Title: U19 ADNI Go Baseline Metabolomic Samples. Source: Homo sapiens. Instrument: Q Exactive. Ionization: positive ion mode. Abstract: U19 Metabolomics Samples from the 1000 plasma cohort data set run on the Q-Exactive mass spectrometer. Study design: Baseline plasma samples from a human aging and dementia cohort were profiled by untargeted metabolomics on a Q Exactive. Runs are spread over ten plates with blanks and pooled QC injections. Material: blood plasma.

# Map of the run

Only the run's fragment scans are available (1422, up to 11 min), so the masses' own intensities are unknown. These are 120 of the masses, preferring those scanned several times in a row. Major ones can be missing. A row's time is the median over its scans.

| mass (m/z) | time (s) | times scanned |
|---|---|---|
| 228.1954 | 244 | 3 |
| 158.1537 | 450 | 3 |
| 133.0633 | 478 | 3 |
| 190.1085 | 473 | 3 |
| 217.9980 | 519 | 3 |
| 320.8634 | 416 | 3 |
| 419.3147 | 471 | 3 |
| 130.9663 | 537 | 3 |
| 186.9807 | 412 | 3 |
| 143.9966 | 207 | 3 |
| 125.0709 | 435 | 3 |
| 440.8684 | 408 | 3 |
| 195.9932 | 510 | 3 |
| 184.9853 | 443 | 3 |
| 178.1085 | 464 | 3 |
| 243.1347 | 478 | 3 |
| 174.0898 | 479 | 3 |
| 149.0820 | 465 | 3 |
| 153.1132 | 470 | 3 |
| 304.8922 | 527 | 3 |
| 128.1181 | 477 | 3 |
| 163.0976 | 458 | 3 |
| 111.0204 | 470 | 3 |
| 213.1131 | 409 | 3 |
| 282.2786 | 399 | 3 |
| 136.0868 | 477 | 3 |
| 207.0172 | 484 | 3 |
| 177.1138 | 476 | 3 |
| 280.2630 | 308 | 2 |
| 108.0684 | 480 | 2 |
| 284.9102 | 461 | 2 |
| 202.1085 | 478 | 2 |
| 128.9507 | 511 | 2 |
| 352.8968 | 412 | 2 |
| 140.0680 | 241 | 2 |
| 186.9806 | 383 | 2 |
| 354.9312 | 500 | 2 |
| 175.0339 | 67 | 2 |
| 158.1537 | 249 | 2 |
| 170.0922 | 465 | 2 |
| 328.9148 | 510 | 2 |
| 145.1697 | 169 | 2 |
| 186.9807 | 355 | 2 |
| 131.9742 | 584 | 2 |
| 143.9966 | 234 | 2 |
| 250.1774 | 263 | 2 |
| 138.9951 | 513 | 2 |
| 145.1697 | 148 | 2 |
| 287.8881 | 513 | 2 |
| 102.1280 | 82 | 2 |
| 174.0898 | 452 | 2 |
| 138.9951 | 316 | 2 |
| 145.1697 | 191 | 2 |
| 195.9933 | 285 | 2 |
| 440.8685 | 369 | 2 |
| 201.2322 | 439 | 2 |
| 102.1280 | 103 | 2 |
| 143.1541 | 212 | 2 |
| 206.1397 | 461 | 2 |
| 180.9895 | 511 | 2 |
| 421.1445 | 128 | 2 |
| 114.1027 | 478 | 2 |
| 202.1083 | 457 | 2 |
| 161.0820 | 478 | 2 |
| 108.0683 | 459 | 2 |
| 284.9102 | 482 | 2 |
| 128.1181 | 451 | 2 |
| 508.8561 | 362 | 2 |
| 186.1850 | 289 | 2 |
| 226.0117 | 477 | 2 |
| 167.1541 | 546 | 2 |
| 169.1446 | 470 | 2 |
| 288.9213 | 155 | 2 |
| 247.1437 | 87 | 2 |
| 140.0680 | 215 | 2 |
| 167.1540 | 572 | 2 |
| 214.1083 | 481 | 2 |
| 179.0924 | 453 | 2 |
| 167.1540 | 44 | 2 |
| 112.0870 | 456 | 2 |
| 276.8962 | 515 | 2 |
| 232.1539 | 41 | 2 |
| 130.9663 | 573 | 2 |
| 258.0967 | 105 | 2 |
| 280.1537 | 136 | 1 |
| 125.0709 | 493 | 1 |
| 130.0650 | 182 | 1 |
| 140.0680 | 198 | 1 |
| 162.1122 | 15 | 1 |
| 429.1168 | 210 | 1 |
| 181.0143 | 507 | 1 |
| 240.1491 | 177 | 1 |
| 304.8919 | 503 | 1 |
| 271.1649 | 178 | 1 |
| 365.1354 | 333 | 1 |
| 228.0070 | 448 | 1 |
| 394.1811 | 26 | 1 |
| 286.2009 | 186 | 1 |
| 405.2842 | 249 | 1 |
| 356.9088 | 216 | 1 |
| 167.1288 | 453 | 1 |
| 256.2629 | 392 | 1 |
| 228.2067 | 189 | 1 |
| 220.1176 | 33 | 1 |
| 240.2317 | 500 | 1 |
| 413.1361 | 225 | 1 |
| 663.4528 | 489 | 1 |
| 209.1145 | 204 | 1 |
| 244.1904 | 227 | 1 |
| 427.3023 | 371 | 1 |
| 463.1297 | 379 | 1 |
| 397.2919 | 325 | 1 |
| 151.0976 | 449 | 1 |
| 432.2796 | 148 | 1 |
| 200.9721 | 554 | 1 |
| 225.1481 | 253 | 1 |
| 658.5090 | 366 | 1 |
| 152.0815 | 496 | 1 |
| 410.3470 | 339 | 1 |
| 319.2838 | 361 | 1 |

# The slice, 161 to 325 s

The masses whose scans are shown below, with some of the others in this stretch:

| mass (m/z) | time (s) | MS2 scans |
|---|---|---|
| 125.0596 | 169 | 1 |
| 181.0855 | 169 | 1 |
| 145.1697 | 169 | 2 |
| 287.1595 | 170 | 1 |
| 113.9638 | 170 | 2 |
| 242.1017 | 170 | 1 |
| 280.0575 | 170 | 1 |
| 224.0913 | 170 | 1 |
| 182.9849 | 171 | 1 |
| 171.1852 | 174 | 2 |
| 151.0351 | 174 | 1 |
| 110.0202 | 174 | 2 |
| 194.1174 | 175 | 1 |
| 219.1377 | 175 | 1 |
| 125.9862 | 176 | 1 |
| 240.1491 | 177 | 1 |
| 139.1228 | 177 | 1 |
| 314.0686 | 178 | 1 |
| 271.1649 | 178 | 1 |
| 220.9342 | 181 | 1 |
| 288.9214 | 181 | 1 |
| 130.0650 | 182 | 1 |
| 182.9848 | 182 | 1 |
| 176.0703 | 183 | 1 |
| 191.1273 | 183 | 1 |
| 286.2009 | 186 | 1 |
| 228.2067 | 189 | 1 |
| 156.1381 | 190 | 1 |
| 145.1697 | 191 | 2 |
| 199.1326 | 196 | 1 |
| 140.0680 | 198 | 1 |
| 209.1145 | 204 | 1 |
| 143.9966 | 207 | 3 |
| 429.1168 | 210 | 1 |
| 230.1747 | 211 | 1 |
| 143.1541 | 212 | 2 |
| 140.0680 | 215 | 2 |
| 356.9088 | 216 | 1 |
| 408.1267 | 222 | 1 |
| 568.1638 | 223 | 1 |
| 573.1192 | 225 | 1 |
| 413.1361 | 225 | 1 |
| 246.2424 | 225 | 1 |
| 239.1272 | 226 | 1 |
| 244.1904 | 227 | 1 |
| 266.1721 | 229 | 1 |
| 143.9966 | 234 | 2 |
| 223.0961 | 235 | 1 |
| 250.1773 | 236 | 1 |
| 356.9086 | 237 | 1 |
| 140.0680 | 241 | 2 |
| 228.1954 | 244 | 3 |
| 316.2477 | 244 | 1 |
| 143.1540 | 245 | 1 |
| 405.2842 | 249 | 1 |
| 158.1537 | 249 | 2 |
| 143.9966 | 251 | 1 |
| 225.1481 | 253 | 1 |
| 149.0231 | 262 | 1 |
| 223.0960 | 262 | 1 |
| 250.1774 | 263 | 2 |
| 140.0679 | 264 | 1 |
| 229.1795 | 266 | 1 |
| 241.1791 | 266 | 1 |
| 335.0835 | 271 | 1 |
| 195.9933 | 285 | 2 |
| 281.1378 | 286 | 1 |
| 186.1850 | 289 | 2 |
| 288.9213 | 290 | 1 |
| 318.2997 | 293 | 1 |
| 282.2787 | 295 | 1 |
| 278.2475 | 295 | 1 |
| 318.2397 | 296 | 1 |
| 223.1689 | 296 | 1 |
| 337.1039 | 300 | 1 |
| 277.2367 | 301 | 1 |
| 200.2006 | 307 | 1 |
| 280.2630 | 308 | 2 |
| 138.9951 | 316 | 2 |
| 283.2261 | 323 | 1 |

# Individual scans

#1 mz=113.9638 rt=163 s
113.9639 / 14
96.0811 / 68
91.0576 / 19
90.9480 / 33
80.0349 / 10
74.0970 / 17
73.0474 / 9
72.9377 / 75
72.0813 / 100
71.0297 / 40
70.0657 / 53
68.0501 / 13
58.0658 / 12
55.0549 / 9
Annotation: No confident formula. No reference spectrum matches.

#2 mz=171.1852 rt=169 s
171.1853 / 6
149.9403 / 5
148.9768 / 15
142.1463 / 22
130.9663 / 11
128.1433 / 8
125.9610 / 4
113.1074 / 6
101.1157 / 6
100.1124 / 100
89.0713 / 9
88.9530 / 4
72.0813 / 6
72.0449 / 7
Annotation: Likely formula C10H22N2 ([M+H]+, ion C10H23N2+).
Candidates for C10H22N2 [M+H]+, with the chance of each: 0.17 N,N,N',N'-tetraethylethene-1,2-diamine, CCN(C=CN(CC)CC)CC | 0.83 not listed
Peak formulas, by exact mass: 72.0813 C4H10N+ loss of C6H13N | 100.1124 C6H14N+ loss of C4H9N | 113.1074 C6H13N2+ loss of C4H10 | 128.1433 C8H18N+ loss of C2H5N | 171.1853 C10H23N2+ precursor

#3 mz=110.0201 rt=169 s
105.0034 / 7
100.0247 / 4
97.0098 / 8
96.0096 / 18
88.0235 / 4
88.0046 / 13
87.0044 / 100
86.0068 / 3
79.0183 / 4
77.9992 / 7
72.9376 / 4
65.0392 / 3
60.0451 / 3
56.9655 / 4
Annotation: Likely inorganic or metal-containing ion. This scan alone may not settle the call.

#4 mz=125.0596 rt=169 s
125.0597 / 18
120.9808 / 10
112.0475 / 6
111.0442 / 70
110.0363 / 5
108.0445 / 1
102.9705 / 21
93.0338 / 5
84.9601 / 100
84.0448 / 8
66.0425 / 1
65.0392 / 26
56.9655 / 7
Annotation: The ion is C7H9O2+. Possibly formed in the source.

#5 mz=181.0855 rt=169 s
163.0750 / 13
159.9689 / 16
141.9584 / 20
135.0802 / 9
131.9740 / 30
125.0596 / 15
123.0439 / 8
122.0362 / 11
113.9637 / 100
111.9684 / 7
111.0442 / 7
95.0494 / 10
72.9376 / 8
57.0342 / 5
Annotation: Ion formula probably C10H13O3+. Some main peaks are unassigned, so the spectrum may be mixed.

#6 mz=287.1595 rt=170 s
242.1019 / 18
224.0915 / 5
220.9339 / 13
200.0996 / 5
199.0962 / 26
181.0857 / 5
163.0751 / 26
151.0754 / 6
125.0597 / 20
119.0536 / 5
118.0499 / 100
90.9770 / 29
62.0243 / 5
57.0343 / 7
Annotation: Likely formula C13H22N2O5 ([M+H]+, ion C13H23N2O5+).
Peak formulas, by exact mass: 57.0343 C3H5O+ | 62.0243 CH4NO2+ | 118.0499 C4H8NO3+ loss of C9H15NO2 | 125.0597 C7H9O2+ loss of C6H14N2O3 | 151.0754 C9H11O2+ loss of C4H12N2O3 | 163.0751 C10H11O2+ | 181.0857 C10H13O3+ loss of C3H10N2O2 | 199.0962 C10H15O4+ loss of C3H8N2O | 224.0915 C11H14NO4+ | 242.1019 C11H16NO5+ loss of C2H7N

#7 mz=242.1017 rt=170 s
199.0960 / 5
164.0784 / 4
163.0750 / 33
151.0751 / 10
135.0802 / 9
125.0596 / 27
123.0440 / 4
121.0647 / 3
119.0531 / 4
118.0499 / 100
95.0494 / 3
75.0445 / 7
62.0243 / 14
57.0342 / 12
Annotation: [M+H]+, C11H15NO5, COc1ccccc1OCC(O)COC(N)=O, methocarbamol [level 2]. Compound class: Benzenoids > Phenol ethers.
Peak formulas, by exact mass: 57.0342 C3H5O+ loss of C8H11NO4 | 62.0243 CH4NO2+ loss of C10H12O3 | 75.0445 C3H7O2+ loss of C8H9NO3 | 95.0494 C6H7O+ loss of C5H9NO4 | 118.0499 C4H8NO3+ loss of C7H8O2 | 121.0647 C8H9O+ loss of C3H7NO4 | 123.0440 C7H7O2+ loss of C4H9NO3 | 125.0596 C7H9O2+ loss of C4H7NO3 | 135.0802 C9H11O+ loss of C2H5NO4 | 151.0751 C9H11O2+ loss of C2H5NO3 | 163.0750 C10H11O2+ loss of CH5NO3 | 199.0960 C10H15O4+ loss of HNCO

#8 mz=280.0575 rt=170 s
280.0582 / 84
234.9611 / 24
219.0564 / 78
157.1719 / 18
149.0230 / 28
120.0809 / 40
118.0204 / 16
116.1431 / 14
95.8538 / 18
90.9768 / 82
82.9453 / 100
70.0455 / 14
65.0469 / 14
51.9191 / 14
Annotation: Appears at about the same time as scan 7, and the two masses fit one molecule, C11H15NO5, as [M+H]+ there and [M+K]+ here. That would make the ion C11H15KNO5+.

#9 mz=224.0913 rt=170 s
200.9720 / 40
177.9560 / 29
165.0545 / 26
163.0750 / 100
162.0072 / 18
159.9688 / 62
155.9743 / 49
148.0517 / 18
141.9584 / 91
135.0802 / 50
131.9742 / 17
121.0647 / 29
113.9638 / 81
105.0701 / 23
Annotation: The ion is C11H14NO4+. Some main peaks are unassigned, so the spectrum may be mixed.

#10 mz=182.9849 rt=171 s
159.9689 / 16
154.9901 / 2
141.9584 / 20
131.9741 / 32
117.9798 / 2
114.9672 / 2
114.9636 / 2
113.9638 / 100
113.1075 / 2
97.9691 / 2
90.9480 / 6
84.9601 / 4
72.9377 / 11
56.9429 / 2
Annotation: Likely inorganic or metal-containing ion.

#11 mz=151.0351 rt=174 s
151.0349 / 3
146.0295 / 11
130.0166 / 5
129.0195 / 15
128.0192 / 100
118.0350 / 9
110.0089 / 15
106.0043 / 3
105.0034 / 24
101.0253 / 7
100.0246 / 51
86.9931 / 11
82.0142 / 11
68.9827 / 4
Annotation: Probably not a sample metabolite as such: magnesium adduct ion, MgC5H7N2O2+.

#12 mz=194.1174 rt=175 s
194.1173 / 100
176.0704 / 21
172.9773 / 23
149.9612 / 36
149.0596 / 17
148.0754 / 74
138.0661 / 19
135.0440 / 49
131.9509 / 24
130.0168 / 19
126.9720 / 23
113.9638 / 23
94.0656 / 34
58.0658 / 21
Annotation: The ion is C11H16NO2+. This scan alone may not settle the call.

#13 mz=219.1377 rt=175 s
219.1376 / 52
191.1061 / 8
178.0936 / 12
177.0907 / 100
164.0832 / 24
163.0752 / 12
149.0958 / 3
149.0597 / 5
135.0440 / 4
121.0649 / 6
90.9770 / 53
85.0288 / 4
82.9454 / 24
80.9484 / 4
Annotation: Likely formula C14H18O2 ([M+H]+, ion C14H19O2+).
Candidates for C14H18O2 [M+H]+, with the chance of each: 0.37 2,2,7,7-tetramethyl-3,6-dihydrofuro[3,2-g][1]benzofuran, CC1(C)Cc2ccc3c(c2O1)OC(C)(C)C3 | 0.16 2,2-dimethyl-7-(2-methylprop-2-enoxy)-3H-1-benzofuran, C=C(C)COc1cccc2c1OC(C)(C)C2 | 0.06 3,8-dimethyl-2,3,4,7,8,9-hexahydropyrano[2,3-g]chromene, CC1COc2cc3c(cc2C1)OCC(C)C3 | 0.41 not listed
Peak formulas, by exact mass: 85.0288 C4H5O2+ loss of C10H14 | 121.0649 C8H9O+ loss of C6H10O | 149.0597 C9H9O2+ loss of C5H10 | 163.0752 C10H11O2+ loss of C4H8 | 164.0832 C10H12O2+• | 177.0907 C11H13O2+ loss of C3H6 | 191.1061 C12H15O2+ loss of C2H4 | 219.1376 C14H19O2+ precursor

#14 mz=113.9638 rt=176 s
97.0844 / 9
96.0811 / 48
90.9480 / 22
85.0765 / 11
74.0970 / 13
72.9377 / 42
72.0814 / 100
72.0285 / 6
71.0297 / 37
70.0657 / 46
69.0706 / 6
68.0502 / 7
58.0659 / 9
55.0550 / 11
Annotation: No confident formula. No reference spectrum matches.

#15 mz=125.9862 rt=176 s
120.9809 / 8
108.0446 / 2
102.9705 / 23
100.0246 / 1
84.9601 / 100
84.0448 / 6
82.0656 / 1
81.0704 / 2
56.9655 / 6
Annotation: Probably not a sample metabolite as such: calcium adduct ion, CaC3H4NO2+.

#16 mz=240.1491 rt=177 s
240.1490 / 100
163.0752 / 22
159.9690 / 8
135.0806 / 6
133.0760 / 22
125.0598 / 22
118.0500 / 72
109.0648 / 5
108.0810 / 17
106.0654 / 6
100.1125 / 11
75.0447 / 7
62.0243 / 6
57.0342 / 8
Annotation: Ion formula probably C15H18N3+.

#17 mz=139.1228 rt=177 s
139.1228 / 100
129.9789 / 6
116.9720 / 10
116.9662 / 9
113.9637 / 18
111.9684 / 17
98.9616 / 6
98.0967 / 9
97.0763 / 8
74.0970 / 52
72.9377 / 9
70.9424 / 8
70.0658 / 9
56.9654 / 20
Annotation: Ion formula probably C8H15N2+. The call may need more than this one scan.

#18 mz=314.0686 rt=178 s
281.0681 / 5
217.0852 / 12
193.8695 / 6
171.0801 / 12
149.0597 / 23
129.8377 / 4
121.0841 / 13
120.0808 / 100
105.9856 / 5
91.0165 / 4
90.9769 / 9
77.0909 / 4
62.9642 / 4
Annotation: Fragments with one fitting formula: 120.0808 C8H10N+. Possible markers: 120.0808 (phenylalanine immonium). Candidate ion formulas, none certain: C13H16NO6S+ 0.38. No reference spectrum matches.

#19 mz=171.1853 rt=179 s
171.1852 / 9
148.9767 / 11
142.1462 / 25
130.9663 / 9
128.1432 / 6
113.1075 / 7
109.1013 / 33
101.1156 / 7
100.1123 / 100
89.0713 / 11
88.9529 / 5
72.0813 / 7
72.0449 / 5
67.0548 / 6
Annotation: Likely formula C10H22N2 ([M+H]+, ion C10H23N2+).
Candidates for C10H22N2 [M+H]+, with the chance of each: 0.17 N,N,N',N'-tetraethylethene-1,2-diamine, CCN(C=CN(CC)CC)CC | 0.83 not listed
Peak formulas, by exact mass: 67.0548 C5H7+ | 72.0813 C4H10N+ loss of C6H13N | 100.1123 C6H14N+ loss of C4H9N | 113.1075 C6H13N2+ loss of C4H10 | 128.1432 C8H18N+ loss of C2H5N | 171.1852 C10H23N2+ precursor

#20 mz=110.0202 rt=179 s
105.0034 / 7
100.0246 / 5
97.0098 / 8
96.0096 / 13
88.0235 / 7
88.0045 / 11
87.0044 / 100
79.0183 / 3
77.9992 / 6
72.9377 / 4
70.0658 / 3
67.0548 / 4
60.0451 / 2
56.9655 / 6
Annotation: Likely inorganic or metal-containing ion. This scan alone may not settle the call.

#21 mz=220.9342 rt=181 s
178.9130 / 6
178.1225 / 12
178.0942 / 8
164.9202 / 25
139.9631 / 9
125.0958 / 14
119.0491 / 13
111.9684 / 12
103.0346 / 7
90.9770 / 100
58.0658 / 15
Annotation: Likely inorganic or metal-containing ion.

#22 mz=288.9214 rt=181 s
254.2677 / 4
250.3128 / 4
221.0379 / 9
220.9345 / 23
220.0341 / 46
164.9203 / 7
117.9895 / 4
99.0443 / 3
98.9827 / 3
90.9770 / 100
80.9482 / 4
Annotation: Likely inorganic or metal-containing ion.

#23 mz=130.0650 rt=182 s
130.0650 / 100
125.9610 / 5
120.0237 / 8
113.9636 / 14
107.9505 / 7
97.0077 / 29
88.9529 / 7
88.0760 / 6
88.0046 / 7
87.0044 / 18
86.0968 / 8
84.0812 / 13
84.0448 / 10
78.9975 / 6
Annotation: The ion is C9H8N+. Possibly formed in the source.

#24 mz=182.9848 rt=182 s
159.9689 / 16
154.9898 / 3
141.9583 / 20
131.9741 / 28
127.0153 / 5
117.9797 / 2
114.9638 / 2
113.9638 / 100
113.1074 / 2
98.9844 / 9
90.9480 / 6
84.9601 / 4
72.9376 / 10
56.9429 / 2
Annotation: Likely inorganic or metal-containing ion.

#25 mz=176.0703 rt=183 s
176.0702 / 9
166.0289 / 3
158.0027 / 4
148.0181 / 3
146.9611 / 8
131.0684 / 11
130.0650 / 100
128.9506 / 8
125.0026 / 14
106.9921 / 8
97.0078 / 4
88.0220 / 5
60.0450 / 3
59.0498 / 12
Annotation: [M+H]+ of C10H9NO2, probably Indole-3-acetic acid, O=C(O)Cc1c[nH]c2ccccc12. Class: Indoles and derivatives.
Candidates for C10H9NO2 [M+H]+, with the chance of each: 0.81 Indole-3-acetic acid, O=C(O)Cc1c[nH]c2ccccc12 | 0.19 not listed
Peak formulas, by exact mass: 130.0650 C9H8N+ indolylmethyl (quinolinium) | 176.0702 C10H10NO2+ precursor

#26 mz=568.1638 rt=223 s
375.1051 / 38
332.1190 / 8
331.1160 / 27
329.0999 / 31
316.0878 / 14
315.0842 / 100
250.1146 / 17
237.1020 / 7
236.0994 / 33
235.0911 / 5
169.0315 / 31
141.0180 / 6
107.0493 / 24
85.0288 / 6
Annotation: Fragments with one fitting formula: 141.0180 C6H5O4+, 107.0493 C7H7O+. No confident formula. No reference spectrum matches.

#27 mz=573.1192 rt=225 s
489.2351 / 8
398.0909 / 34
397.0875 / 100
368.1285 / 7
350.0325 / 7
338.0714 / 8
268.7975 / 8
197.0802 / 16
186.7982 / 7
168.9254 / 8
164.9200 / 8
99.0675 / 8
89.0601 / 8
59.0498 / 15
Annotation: Losses from the precursor: C6H8O6 to 397.0875. Fragments with one fitting formula: 89.0601 C4H9O2+. No confident formula. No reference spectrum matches.

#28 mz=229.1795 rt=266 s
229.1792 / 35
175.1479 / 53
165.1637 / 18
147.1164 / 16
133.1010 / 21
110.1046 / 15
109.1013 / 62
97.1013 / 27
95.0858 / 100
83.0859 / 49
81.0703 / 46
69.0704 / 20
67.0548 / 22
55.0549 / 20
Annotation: The ion is C13H25O3+.
Peak formulas, by exact mass: 55.0549 C4H7+ loss of C9H18O3 | 67.0548 C5H7+ loss of C8H18O3 | 69.0704 C5H9+ loss of C8H16O3 | 81.0703 C6H9+ loss of C7H16O3 | 83.0859 C6H11+ loss of C7H14O3 | 95.0858 C7H11+ loss of C6H14O3 | 97.1013 C7H13+ loss of C6H12O3 | 109.1013 C8H13+ loss of C5H12O3 | 133.1010 C10H13+ | 147.1164 C11H15+ | 165.1637 C12H21+ loss of CH2O2 + H2O | 175.1479 C13H19+ loss of 3 H2O | 229.1792 C13H25O3+ precursor

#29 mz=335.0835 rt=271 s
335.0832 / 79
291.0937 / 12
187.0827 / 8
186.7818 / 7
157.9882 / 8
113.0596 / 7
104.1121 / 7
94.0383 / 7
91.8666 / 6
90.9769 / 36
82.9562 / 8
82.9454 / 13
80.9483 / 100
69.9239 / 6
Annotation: Losses from the precursor: CO2 to 291.0937. Fragments with one fitting formula: 113.0596 C6H9O2+. No confident formula. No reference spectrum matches.

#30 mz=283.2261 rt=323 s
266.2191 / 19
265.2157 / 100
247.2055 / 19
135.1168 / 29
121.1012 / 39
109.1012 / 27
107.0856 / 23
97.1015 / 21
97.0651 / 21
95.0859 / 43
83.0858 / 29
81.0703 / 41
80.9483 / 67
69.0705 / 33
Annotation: The ion is C17H31O3+.
Peak formulas, by exact mass: 69.0705 C5H9+ | 81.0703 C6H9+ | 83.0858 C6H11+ | 95.0859 C7H11+ loss of C10H20O3 | 97.0651 C6H9O+ loss of C11H22O2 | 97.1015 C7H13+ loss of C10H18O3 | 107.0856 C8H11+ loss of C9H20O3 | 109.1012 C8H13+ loss of C9H18O3 | 121.1012 C9H13+ loss of C8H18O3 | 135.1168 C10H15+ loss of C7H16O3 | 247.2055 C17H27O+ loss of 2 H2O | 265.2157 C17H29O2+ loss of H2O

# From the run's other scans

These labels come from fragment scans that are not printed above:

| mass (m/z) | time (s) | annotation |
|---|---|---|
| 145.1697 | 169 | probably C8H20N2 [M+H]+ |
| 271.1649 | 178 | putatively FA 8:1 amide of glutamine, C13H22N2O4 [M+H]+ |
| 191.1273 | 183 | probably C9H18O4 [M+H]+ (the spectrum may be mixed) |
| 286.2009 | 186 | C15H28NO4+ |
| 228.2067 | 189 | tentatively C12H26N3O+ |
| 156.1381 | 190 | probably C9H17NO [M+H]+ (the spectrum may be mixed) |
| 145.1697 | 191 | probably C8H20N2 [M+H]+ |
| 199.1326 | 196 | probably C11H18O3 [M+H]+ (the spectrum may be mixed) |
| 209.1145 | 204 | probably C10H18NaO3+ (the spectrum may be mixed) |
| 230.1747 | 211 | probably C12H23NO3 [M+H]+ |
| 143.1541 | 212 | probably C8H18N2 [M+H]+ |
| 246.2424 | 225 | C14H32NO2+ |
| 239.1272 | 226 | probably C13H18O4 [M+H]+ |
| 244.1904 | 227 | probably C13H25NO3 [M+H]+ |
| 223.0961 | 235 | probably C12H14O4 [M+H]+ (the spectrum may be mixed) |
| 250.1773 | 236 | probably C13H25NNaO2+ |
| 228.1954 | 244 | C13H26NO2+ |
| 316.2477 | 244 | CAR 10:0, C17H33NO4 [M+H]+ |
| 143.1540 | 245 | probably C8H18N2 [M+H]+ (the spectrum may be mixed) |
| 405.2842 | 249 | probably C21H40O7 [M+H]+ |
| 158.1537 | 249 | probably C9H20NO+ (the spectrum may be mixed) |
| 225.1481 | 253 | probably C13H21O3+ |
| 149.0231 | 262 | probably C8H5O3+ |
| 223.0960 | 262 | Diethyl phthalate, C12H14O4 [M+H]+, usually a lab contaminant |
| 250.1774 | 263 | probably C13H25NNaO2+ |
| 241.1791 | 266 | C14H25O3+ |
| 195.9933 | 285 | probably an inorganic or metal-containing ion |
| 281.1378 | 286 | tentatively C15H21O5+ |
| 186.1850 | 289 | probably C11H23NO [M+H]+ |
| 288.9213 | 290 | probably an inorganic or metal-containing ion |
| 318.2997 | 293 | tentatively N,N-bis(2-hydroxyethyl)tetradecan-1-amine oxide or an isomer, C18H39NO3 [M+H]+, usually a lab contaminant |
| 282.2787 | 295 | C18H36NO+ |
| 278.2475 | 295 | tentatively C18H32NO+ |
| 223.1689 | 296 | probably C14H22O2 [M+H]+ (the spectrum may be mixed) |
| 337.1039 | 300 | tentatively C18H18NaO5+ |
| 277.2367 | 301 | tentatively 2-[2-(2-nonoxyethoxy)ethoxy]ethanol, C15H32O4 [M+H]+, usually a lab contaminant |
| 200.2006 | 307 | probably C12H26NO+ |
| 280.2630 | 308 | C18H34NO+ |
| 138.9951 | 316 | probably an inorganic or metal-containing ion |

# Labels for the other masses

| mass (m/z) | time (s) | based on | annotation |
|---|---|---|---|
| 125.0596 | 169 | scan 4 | probably C7H9O2+ |
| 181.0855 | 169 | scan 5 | tentatively C10H13O3+ (the spectrum may be mixed) |
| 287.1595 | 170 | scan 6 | probably C13H22N2O5 [M+H]+ |
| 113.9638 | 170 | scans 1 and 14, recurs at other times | not assigned (perhaps background, or a peak's tail) |
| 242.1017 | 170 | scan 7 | putatively methocarbamol, C11H15NO5 [M+H]+ |
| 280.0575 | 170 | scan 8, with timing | probably [M+K]+ of the molecule that gives 242.1017 (putatively methocarbamol) |
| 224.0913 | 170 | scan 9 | probably C11H14NO4+ (the spectrum may be mixed) |
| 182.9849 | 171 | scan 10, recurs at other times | probably an inorganic or metal-containing ion (perhaps background, or a peak's tail) |
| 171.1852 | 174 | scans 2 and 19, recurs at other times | probably C10H22N2 [M+H]+ (perhaps background, or a peak's tail) |
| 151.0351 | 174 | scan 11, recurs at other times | probably a magnesium adduct ion (perhaps background, or a peak's tail) |
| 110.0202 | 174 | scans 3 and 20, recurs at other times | probably an inorganic or metal-containing ion (perhaps background, or a peak's tail) |
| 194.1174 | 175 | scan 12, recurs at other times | probably C11H16NO2+ (perhaps background, or a peak's tail) |
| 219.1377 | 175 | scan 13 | probably C14H18O2 [M+H]+ |
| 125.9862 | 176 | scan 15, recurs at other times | probably a calcium adduct ion (perhaps background, or a peak's tail) |
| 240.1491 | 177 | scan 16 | tentatively C15H18N3+ |
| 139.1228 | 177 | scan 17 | tentatively C8H15N2+ |
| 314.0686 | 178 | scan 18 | not assigned |
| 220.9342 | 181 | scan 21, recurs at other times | probably an inorganic or metal-containing ion (perhaps background, or a peak's tail) |
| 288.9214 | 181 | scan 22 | probably an inorganic or metal-containing ion |
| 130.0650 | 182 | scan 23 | probably C9H8N+ |
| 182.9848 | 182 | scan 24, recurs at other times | probably an inorganic or metal-containing ion (perhaps background, or a peak's tail) |
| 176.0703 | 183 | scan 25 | likely Indole-3-acetic acid, C10H9NO2 [M+H]+ |
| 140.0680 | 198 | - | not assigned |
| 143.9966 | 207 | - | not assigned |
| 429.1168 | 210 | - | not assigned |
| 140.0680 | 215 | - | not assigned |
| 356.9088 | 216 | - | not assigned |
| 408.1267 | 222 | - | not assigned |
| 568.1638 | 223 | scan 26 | not assigned |
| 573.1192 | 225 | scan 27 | not assigned |
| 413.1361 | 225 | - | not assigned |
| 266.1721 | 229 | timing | probably [M+Na]+ of the molecule that gives 244.1904 (C13H25NO3) |
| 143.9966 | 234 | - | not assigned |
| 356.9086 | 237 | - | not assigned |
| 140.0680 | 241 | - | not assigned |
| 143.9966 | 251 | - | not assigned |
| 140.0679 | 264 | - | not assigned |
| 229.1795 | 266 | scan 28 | C13H25O3+ |
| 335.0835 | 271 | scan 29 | not assigned |
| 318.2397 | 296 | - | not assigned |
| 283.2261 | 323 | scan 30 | C17H31O3+ |

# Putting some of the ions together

- At 170 s, 2 masses probably come from one molecule, putatively methocarbamol (C11H15NO5): 242.1017 [M+H]+ and 280.0575 [M+K]+.
- At 227 s, 2 masses probably come from one molecule, C13H25NO3: 244.1904 [M+H]+ and 266.1721 [M+Na]+.